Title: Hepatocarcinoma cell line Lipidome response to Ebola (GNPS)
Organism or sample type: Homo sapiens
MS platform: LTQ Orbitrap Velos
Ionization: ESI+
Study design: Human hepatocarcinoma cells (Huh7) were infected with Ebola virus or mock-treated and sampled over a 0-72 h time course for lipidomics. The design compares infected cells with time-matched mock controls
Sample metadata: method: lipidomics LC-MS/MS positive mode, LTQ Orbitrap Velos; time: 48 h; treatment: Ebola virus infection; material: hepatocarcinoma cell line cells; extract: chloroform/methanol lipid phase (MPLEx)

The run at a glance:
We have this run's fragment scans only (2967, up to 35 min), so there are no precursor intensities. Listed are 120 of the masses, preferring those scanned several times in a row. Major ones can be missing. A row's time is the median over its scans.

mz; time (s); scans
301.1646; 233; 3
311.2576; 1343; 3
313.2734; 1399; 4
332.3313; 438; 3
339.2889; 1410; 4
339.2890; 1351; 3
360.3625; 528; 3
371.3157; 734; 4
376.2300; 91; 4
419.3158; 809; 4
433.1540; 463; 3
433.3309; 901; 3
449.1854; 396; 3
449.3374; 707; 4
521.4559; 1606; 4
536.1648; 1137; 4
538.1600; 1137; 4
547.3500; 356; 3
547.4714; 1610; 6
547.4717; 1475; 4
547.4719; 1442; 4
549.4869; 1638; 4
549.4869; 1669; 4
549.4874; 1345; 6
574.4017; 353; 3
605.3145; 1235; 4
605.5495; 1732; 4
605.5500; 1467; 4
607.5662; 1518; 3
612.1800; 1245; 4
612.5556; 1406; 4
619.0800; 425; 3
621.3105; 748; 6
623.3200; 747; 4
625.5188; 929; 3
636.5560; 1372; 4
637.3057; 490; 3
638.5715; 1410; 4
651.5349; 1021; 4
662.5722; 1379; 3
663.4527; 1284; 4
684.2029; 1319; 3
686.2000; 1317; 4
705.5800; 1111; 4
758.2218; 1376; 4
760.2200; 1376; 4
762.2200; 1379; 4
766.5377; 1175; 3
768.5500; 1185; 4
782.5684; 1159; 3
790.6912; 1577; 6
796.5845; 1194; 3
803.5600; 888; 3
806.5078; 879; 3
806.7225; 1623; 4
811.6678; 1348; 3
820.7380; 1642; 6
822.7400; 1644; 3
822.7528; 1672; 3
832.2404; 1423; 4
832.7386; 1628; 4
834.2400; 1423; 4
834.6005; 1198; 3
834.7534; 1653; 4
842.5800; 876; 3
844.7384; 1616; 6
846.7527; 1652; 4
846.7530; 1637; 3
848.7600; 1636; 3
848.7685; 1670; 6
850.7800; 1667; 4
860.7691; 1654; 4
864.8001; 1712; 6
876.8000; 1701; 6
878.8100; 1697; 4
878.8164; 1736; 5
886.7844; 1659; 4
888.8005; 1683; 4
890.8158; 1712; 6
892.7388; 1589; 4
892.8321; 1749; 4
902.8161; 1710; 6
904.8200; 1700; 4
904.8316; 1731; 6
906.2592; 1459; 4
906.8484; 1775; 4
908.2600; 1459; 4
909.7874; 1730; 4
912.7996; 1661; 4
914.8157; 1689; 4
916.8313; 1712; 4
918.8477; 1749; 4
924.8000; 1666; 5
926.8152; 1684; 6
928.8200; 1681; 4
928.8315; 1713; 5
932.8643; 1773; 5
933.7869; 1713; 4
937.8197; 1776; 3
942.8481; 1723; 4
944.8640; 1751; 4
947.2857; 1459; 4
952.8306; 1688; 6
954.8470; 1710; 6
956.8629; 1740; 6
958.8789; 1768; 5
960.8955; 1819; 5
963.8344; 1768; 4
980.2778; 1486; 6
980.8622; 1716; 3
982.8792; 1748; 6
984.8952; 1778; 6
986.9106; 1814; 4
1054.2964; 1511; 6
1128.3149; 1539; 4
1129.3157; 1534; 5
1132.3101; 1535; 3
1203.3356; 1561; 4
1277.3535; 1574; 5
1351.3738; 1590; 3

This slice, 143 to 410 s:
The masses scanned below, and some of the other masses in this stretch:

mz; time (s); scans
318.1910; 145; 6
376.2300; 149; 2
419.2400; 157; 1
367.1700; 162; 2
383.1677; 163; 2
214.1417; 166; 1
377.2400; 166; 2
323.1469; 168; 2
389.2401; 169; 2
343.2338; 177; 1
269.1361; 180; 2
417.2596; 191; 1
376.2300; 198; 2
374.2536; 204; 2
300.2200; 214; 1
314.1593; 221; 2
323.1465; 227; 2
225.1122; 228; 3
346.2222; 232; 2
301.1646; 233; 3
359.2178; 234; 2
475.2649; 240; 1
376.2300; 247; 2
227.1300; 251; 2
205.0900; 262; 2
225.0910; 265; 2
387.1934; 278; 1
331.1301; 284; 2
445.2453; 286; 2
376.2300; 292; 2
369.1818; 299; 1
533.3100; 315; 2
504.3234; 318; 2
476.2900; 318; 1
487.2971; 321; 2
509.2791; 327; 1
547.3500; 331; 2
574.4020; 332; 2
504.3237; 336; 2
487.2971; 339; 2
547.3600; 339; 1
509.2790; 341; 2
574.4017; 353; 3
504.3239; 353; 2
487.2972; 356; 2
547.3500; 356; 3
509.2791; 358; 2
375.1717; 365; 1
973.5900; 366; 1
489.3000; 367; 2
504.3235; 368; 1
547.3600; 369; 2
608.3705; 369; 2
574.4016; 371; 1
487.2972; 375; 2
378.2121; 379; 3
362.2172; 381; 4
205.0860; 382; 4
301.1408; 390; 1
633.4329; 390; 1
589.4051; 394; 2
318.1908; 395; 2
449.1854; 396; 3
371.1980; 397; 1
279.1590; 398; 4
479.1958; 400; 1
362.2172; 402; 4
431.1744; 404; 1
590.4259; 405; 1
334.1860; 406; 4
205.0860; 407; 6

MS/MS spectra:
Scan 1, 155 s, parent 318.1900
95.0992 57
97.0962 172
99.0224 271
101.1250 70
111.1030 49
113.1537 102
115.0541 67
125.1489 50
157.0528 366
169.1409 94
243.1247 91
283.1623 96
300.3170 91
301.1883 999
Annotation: The ion is C15H28NO6+. A better scan would help confirm this.
Peak assignments:
115.0541 C9H7+
157.0528 C10H7NO+•

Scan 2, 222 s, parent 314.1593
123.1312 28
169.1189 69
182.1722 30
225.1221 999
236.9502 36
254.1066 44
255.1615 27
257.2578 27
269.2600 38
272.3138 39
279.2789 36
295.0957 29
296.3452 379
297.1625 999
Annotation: Tentative composition C15H24NO6+. A better scan would help confirm this. Some main peaks are unassigned, so the spectrum may be mixed.

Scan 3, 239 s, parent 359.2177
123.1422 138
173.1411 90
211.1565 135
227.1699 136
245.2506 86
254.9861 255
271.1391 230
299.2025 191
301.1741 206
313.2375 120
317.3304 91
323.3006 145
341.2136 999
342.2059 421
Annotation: Tentative composition C17H31N2O6+. Another ion of the same compound would help confirm this. Some main peaks are unassigned, so the spectrum may be mixed.

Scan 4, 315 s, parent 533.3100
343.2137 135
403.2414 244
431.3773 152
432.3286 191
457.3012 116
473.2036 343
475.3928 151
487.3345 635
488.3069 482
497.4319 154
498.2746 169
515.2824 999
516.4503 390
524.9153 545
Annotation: Tentative composition C30H45O8+. Some main peaks are unassigned, so the spectrum may be mixed.

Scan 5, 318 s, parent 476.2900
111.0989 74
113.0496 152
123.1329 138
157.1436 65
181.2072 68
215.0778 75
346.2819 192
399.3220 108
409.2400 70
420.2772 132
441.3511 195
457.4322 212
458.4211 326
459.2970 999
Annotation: Tentative composition C29H38N3O3+. A better scan would help confirm this. Some main peaks are unassigned, so the spectrum may be mixed.

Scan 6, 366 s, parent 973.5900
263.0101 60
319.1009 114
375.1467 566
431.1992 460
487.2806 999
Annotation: Tentative composition C58H87O8P2+. A better scan would help confirm this.

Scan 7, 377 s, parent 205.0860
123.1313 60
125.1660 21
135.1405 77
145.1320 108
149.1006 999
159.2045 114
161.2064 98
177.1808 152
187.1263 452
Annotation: Tentative composition C12H13O3+. A better scan would help confirm this. Some main peaks are unassigned, so the spectrum may be mixed.

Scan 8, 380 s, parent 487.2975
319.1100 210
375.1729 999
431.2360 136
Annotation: [M+H]+ of C29H43O4P; best candidate, uncertain: CC(C)(C)c1cc2c(c(C(C)(C)C)c1)OP(=O)(O)Oc1c(cc(C(C)(C)C)cc1C(C)(C)C)C2.
Peak assignments:
319.1100 C17H20O4P+ loss of C12H24
375.1729 C21H28O4P+ loss of C8H16
431.2360 C25H36O4P+ loss of C4H8
Candidates for C29H43O4P [M+H]+, with the chance of each:
54% CC(C)(C)c1cc2c(c(C(C)(C)C)c1)OP(=O)(O)Oc1c(cc(C(C)(C)C)cc1C(C)(C)C)C2
4% CC(C)(C)c1ccc2c(C(C)(C)C)c1Cc1c(C(C)(C)C)ccc(c1C(C)(C)C)OP(=O)(O)O2
4% COP1(=O)Oc2c(cc(C(C)(C)C)cc2C(C)(C)C)-c2cc(C(C)(C)C)cc(C(C)(C)C)c2O1
4% CC(C)(C)c1cc2c(c(C(C)(C)C)c1)Cc1c(cc(C(C)(C)C)cc1C(C)(C)C)OP(=O)(O)O2
34% something else

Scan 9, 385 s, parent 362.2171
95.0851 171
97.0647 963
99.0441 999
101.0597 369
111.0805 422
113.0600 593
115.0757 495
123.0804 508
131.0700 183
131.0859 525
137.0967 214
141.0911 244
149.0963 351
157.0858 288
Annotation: Likely formula C17H28O7 ([M+NH4]+, ion C17H32NO7+).
Peak assignments:
95.0851 C7H11+
97.0647 C6H9O+
99.0441 C5H7O2+
101.0597 C5H9O2+
111.0805 C7H11O+
113.0600 C6H9O2+
115.0757 C6H11O2+
123.0804 C8H11O+
131.0700 C6H11O3+
131.0859 C10H11+
137.0967 C9H13O+
141.0911 C8H13O2+
149.0963 C10H13O+
157.0858 C8H13O3+

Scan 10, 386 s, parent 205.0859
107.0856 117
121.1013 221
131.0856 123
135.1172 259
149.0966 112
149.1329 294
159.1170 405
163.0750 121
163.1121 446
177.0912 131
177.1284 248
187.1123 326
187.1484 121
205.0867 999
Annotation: The ion is C12H13O3+. A better scan would help confirm this.

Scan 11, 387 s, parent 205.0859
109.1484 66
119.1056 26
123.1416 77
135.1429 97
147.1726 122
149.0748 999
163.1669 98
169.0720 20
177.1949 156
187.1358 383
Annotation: The ion is C12H13O3+. A better scan would help confirm this. Some main peaks are unassigned, so the spectrum may be mixed.

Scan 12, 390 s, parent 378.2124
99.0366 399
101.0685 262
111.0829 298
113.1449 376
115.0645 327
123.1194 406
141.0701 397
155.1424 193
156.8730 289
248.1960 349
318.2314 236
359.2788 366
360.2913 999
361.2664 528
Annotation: Low-mass fragments fit 141.0701 C11H9+. No formula scored well. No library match.

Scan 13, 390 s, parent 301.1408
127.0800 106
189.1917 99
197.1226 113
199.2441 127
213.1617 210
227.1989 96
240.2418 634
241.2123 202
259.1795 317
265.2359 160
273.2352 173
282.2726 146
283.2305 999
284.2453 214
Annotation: Tentative composition C16H22NaO4+. A better scan would help confirm this. Some main peaks are unassigned, so the spectrum may be mixed.

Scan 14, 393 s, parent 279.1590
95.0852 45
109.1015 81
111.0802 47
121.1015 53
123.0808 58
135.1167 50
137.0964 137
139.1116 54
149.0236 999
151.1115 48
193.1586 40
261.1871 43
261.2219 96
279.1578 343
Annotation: Likely formula C16H22O4 ([M+H]+, ion C16H23O4+).
Peak assignments:
95.0852 C7H11+ loss of C9H12O4
109.1015 C8H13+ loss of C8H10O4
111.0802 C7H11O+ loss of C9H12O3
121.1015 C9H13+ loss of C7H10O4
123.0808 C8H11O+ loss of C8H12O3
135.1167 C10H15+ loss of C6H8O4
137.0964 C9H13O+ loss of C7H10O3
139.1116 C9H15O+ loss of C7H8O3
149.0236 C8H5O3+ loss of C8H18O
151.1115 C10H15O+ loss of C6H8O3
193.1586 C13H21O+ loss of C3H2O3
279.1578 C16H23O4+ (precursor)

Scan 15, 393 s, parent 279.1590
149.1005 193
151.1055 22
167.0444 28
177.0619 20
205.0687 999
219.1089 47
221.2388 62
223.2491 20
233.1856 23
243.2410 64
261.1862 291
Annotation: The ion is C16H23O4+. A better scan would help confirm this. Some main peaks are unassigned, so the spectrum may be mixed.

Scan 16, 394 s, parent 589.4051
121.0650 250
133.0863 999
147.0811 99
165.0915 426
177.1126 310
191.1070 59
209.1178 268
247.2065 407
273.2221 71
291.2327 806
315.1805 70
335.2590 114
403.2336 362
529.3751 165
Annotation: Likely formula C30H53NO9 ([M+NH4]+, ion C30H57N2O9+).
Peak assignments:
121.0650 C8H9O+
133.0863 C6H13O3+
147.0811 C10H11O+
165.0915 C10H13O2+
177.1126 C8H17O4+
191.1070 C12H15O2+
209.1178 C12H17O3+
247.2065 C17H27O+
273.2221 C19H29O+
291.2327 C19H31O2+
315.1805 C16H27O6+
335.2590 C21H35O3+
403.2336 C20H35O8+ loss of C10H22N2O
529.3751 C29H53O8+ loss of CH4N2O
Candidates for C30H53NO9 [M+NH4]+, with the chance of each:
11% CCCCCCCCCc1ccc(OCCOCCOCCOCCOCCOCCOCCOC(N)=O)cc1 (in silico)
89% something else

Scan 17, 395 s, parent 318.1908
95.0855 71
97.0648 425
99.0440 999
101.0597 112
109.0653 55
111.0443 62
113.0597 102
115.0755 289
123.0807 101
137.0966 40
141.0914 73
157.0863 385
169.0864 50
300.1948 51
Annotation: Likely formula C15H24O6 ([M+NH4]+, ion C15H28NO6+).
Peak assignments:
95.0855 C7H11+
97.0648 C6H9O+
99.0440 C5H7O2+
101.0597 C5H9O2+
109.0653 C7H9O+
111.0443 C6H7O2+
113.0597 C6H9O2+
115.0755 C6H11O2+
123.0807 C8H11O+ loss of C7H17NO5
137.0966 C9H13O+ loss of C6H15NO5
141.0914 C8H13O2+ loss of C7H15NO4
157.0863 C8H13O3+ loss of C7H15NO3
169.0864 C9H13O3+ loss of C6H15NO3
Candidates for C15H24O6 [M+NH4]+, with the chance of each:
11% CC=COC1C(C2COC(C)(C)O2)OC2OC(C)(C)OC21
89% something else

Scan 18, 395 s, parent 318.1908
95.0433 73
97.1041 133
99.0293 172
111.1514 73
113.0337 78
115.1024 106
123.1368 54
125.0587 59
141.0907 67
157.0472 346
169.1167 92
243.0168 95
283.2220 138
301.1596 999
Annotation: The ion is C15H28NO6+. A better scan would help confirm this.

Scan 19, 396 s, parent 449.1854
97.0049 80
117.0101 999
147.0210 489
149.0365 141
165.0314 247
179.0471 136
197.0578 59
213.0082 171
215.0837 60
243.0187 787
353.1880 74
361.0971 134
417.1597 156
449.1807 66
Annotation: Tentative composition C20H35O7P2+.
Peak assignments:
97.0049 CH6O3P+
147.0210 C5H8O3P+
149.0365 C5H10O3P+
165.0314 C5H10O4P+
179.0471 C6H12O4P+
213.0082 C5H11O5P2+
215.0837 C10H16O3P+
243.0187 C6H13O6P2+
353.1880 C19H30O4P+ loss of CH5O3P
361.0971 C15H23O6P2+ loss of C5H12O
417.1597 C19H31O6P2+ loss of CH4O
449.1807 C20H35O7P2+ (precursor)

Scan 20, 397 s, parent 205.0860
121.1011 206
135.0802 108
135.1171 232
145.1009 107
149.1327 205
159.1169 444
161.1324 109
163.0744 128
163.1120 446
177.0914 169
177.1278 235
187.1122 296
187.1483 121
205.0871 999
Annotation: Tentative composition C12H13O3+. A better scan would help confirm this.

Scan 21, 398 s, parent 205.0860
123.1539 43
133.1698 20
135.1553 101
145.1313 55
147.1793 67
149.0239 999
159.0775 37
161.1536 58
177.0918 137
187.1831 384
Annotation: Tentative composition C12H13O3+.
Peak assignments:
149.0239 C8H5O3+ loss of C4H8
177.0918 C11H13O2+ loss of CO
Candidates, with the chance of each:
9% 1-(1,3-benzodioxol-5-yl)-2-methylidenebutan-1-one, C=C(CC)C(=O)c1ccc2c(c1)OCO2 as [M+H]+
3% Monobutyl phthalate, CCCCOC(=O)c1ccccc1C(=O)O as [M+H-H2O]+
88% something else

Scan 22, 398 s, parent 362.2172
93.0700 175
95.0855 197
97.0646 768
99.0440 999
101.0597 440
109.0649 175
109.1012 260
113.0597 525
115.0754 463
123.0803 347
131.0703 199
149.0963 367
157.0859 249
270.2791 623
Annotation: Likely formula C17H28O7 ([M+NH4]+, ion C17H32NO7+).
Peak assignments:
93.0700 C7H9+
95.0855 C7H11+
97.0646 C6H9O+
99.0440 C5H7O2+
101.0597 C5H9O2+
109.0649 C7H9O+
109.1012 C8H13+
113.0597 C6H9O2+
115.0754 C6H11O2+
123.0803 C8H11O+
131.0703 C6H11O3+
149.0963 C10H13O+
157.0859 C8H13O3+

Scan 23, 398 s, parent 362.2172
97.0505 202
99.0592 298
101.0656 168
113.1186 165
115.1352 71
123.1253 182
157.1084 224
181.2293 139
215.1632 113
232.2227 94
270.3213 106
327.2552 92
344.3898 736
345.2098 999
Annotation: The ion is C17H32NO7+. A better scan would help confirm this. Some main peaks are unassigned, so the spectrum may be mixed.

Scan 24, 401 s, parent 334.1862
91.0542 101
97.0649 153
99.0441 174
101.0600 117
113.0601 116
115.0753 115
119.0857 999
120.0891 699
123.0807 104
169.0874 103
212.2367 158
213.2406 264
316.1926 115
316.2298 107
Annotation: Low-mass fragments fit 123.0807 C8H11O+, 119.0857 C9H11+, 113.0601 C6H9O2+, 101.0600 C5H9O2+, 99.0441 C5H7O2+, 97.0649 C6H9O+, 91.0542 C7H7+. No formula scored well. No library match.

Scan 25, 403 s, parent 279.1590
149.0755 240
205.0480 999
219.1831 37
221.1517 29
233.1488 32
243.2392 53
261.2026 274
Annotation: The ion is C16H23O4+. A better scan would help confirm this. Some main peaks are unassigned, so the spectrum may be mixed.

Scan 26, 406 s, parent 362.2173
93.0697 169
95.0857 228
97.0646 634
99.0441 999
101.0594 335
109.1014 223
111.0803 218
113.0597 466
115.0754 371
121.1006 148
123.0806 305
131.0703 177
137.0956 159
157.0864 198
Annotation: Likely formula C17H28O7 ([M+NH4]+, ion C17H32NO7+).
Peak assignments:
93.0697 C7H9+
95.0857 C7H11+
97.0646 C6H9O+
99.0441 C5H7O2+
101.0594 C5H9O2+
109.1014 C8H13+
111.0803 C7H11O+
113.0597 C6H9O2+
115.0754 C6H11O2+
121.1006 C9H13+
123.0806 C8H11O+
131.0703 C6H11O3+
137.0956 C9H13O+
157.0864 C8H13O3+

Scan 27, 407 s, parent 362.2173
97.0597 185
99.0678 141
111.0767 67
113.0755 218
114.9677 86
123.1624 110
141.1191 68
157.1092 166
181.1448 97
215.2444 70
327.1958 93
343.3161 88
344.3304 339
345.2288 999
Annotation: The ion is C17H32NO7+. A better scan would help confirm this. Some main peaks are unassigned, so the spectrum may be mixed.

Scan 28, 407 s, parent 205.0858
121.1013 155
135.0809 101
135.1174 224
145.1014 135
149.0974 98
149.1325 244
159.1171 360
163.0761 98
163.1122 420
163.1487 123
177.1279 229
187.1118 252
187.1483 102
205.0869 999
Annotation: Tentative composition C12H13O3+. A better scan would help confirm this.

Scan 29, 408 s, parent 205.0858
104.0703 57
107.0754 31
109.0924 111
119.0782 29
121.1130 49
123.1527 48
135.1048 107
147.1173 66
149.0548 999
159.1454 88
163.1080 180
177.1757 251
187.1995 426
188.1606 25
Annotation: Tentative composition C12H13O3+. A better scan would help confirm this. Some main peaks are unassigned, so the spectrum may be mixed.

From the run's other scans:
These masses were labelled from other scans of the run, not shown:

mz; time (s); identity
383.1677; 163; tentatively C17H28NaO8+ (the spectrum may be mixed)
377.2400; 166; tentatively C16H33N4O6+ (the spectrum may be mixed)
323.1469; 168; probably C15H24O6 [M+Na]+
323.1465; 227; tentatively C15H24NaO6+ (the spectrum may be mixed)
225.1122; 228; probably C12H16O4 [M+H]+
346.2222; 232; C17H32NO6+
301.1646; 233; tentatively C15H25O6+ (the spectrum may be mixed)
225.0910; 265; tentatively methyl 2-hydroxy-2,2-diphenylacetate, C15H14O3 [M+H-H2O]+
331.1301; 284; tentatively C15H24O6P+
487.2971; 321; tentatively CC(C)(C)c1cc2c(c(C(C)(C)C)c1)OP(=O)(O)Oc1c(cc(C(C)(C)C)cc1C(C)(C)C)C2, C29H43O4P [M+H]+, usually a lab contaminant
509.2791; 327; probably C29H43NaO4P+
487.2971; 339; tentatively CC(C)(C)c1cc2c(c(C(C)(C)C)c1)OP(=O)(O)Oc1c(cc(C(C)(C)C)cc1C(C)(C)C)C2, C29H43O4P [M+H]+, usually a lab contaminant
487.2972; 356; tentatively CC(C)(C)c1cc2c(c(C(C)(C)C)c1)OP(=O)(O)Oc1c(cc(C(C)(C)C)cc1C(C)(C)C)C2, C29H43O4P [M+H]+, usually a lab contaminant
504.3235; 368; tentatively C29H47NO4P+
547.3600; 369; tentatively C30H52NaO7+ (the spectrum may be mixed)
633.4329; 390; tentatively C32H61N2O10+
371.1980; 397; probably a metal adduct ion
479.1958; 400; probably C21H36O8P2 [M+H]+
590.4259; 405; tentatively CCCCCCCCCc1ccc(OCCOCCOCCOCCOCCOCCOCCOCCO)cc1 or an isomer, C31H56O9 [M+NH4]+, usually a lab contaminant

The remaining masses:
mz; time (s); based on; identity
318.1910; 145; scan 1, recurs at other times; probably C15H28NO6+ (perhaps background, or a peak's tail)
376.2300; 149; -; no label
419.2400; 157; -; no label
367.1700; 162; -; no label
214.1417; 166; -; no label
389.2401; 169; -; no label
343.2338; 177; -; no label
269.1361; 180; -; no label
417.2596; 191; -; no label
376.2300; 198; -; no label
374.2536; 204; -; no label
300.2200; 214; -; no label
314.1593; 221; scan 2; tentatively C15H24NO6+ (the spectrum may be mixed)
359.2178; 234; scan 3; tentatively C17H31N2O6+ (the spectrum may be mixed)
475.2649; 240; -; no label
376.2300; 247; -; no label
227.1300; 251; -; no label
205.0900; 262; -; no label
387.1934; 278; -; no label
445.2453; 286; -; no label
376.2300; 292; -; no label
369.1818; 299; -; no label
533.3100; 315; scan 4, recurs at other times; tentatively C30H45O8+ (the spectrum may be mixed) (perhaps background, or a peak's tail)
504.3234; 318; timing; probably [M+NH4]+ of the molecule that gives 487.2971 (C29H43O4P), usually a lab contaminant
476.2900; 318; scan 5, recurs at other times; tentatively C29H38N3O3+ (the spectrum may be mixed) (perhaps background, or a peak's tail)
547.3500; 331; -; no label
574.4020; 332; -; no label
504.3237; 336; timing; probably [M+NH4]+ of the molecule that gives 487.2971 (C29H43O4P), usually a lab contaminant
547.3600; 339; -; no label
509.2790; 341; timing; probably [M+Na]+ of the molecule that gives 487.2971 (C29H43O4P), usually a lab contaminant
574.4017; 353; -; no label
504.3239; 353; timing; probably [M+NH4]+ of the molecule that gives 487.2972 (C29H43O4P), usually a lab contaminant
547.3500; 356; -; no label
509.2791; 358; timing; probably [M+Na]+ of the molecule that gives 487.2972 (C29H43O4P), usually a lab contaminant
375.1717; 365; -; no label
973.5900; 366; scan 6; tentatively C58H87O8P2+
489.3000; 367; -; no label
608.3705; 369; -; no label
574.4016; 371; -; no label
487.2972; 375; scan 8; tentatively CC(C)(C)c1cc2c(c(C(C)(C)C)c1)OP(=O)(O)Oc1c(cc(C(C)(C)C)cc1C(C)(C)C)C2, C29H43O4P [M+H]+, usually a lab contaminant
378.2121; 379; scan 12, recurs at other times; no label (perhaps background, or a peak's tail)
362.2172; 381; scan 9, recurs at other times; probably C17H28O7 [M+NH4]+ (perhaps background, or a peak's tail)
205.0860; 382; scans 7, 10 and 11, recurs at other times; tentatively C12H13O3+ (the spectrum may be mixed) (perhaps background, or a peak's tail)
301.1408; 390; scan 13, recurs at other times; tentatively C16H22NaO4+ (the spectrum may be mixed) (perhaps background, or a peak's tail)
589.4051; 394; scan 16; probably C30H53NO9 [M+NH4]+
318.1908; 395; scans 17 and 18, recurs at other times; probably C15H24O6 [M+NH4]+ (perhaps background, or a peak's tail)
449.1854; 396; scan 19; tentatively C20H35O7P2+
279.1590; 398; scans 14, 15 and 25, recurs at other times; probably C16H22O4 [M+H]+ (perhaps background, or a peak's tail)
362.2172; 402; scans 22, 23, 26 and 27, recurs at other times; probably C17H28O7 [M+NH4]+ (perhaps background, or a peak's tail)
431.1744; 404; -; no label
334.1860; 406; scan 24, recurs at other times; no label (perhaps background, or a peak's tail)
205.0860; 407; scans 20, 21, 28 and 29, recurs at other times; tentatively C12H13O3+ (perhaps background, or a peak's tail)

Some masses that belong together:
- At 321 s, 2 masses probably come from one molecule, tentatively CC(C)(C)c1cc2c(c(C(C)(C)C)c1)OP(=O)(O)Oc1c(cc(C(C)(C)C)cc1C(C)(C)C)C2 (C29H43O4P), usually a lab contaminant: 487.2971 [M+H]+ and 504.3234 [M+NH4]+.
- At 339 s, 3 masses probably come from one molecule, tentatively CC(C)(C)c1cc2c(c(C(C)(C)C)c1)OP(=O)(O)Oc1c(cc(C(C)(C)C)cc1C(C)(C)C)C2 (C29H43O4P), usually a lab contaminant: 487.2971 [M+H]+, 509.2790 [M+Na]+ and 504.3237 [M+NH4]+.
- At 356 s, 3 masses probably come from one molecule, tentatively CC(C)(C)c1cc2c(c(C(C)(C)C)c1)OP(=O)(O)Oc1c(cc(C(C)(C)C)cc1C(C)(C)C)C2 (C29H43O4P), usually a lab contaminant: 487.2972 [M+H]+, 509.2791 [M+Na]+ and 504.3239 [M+NH4]+.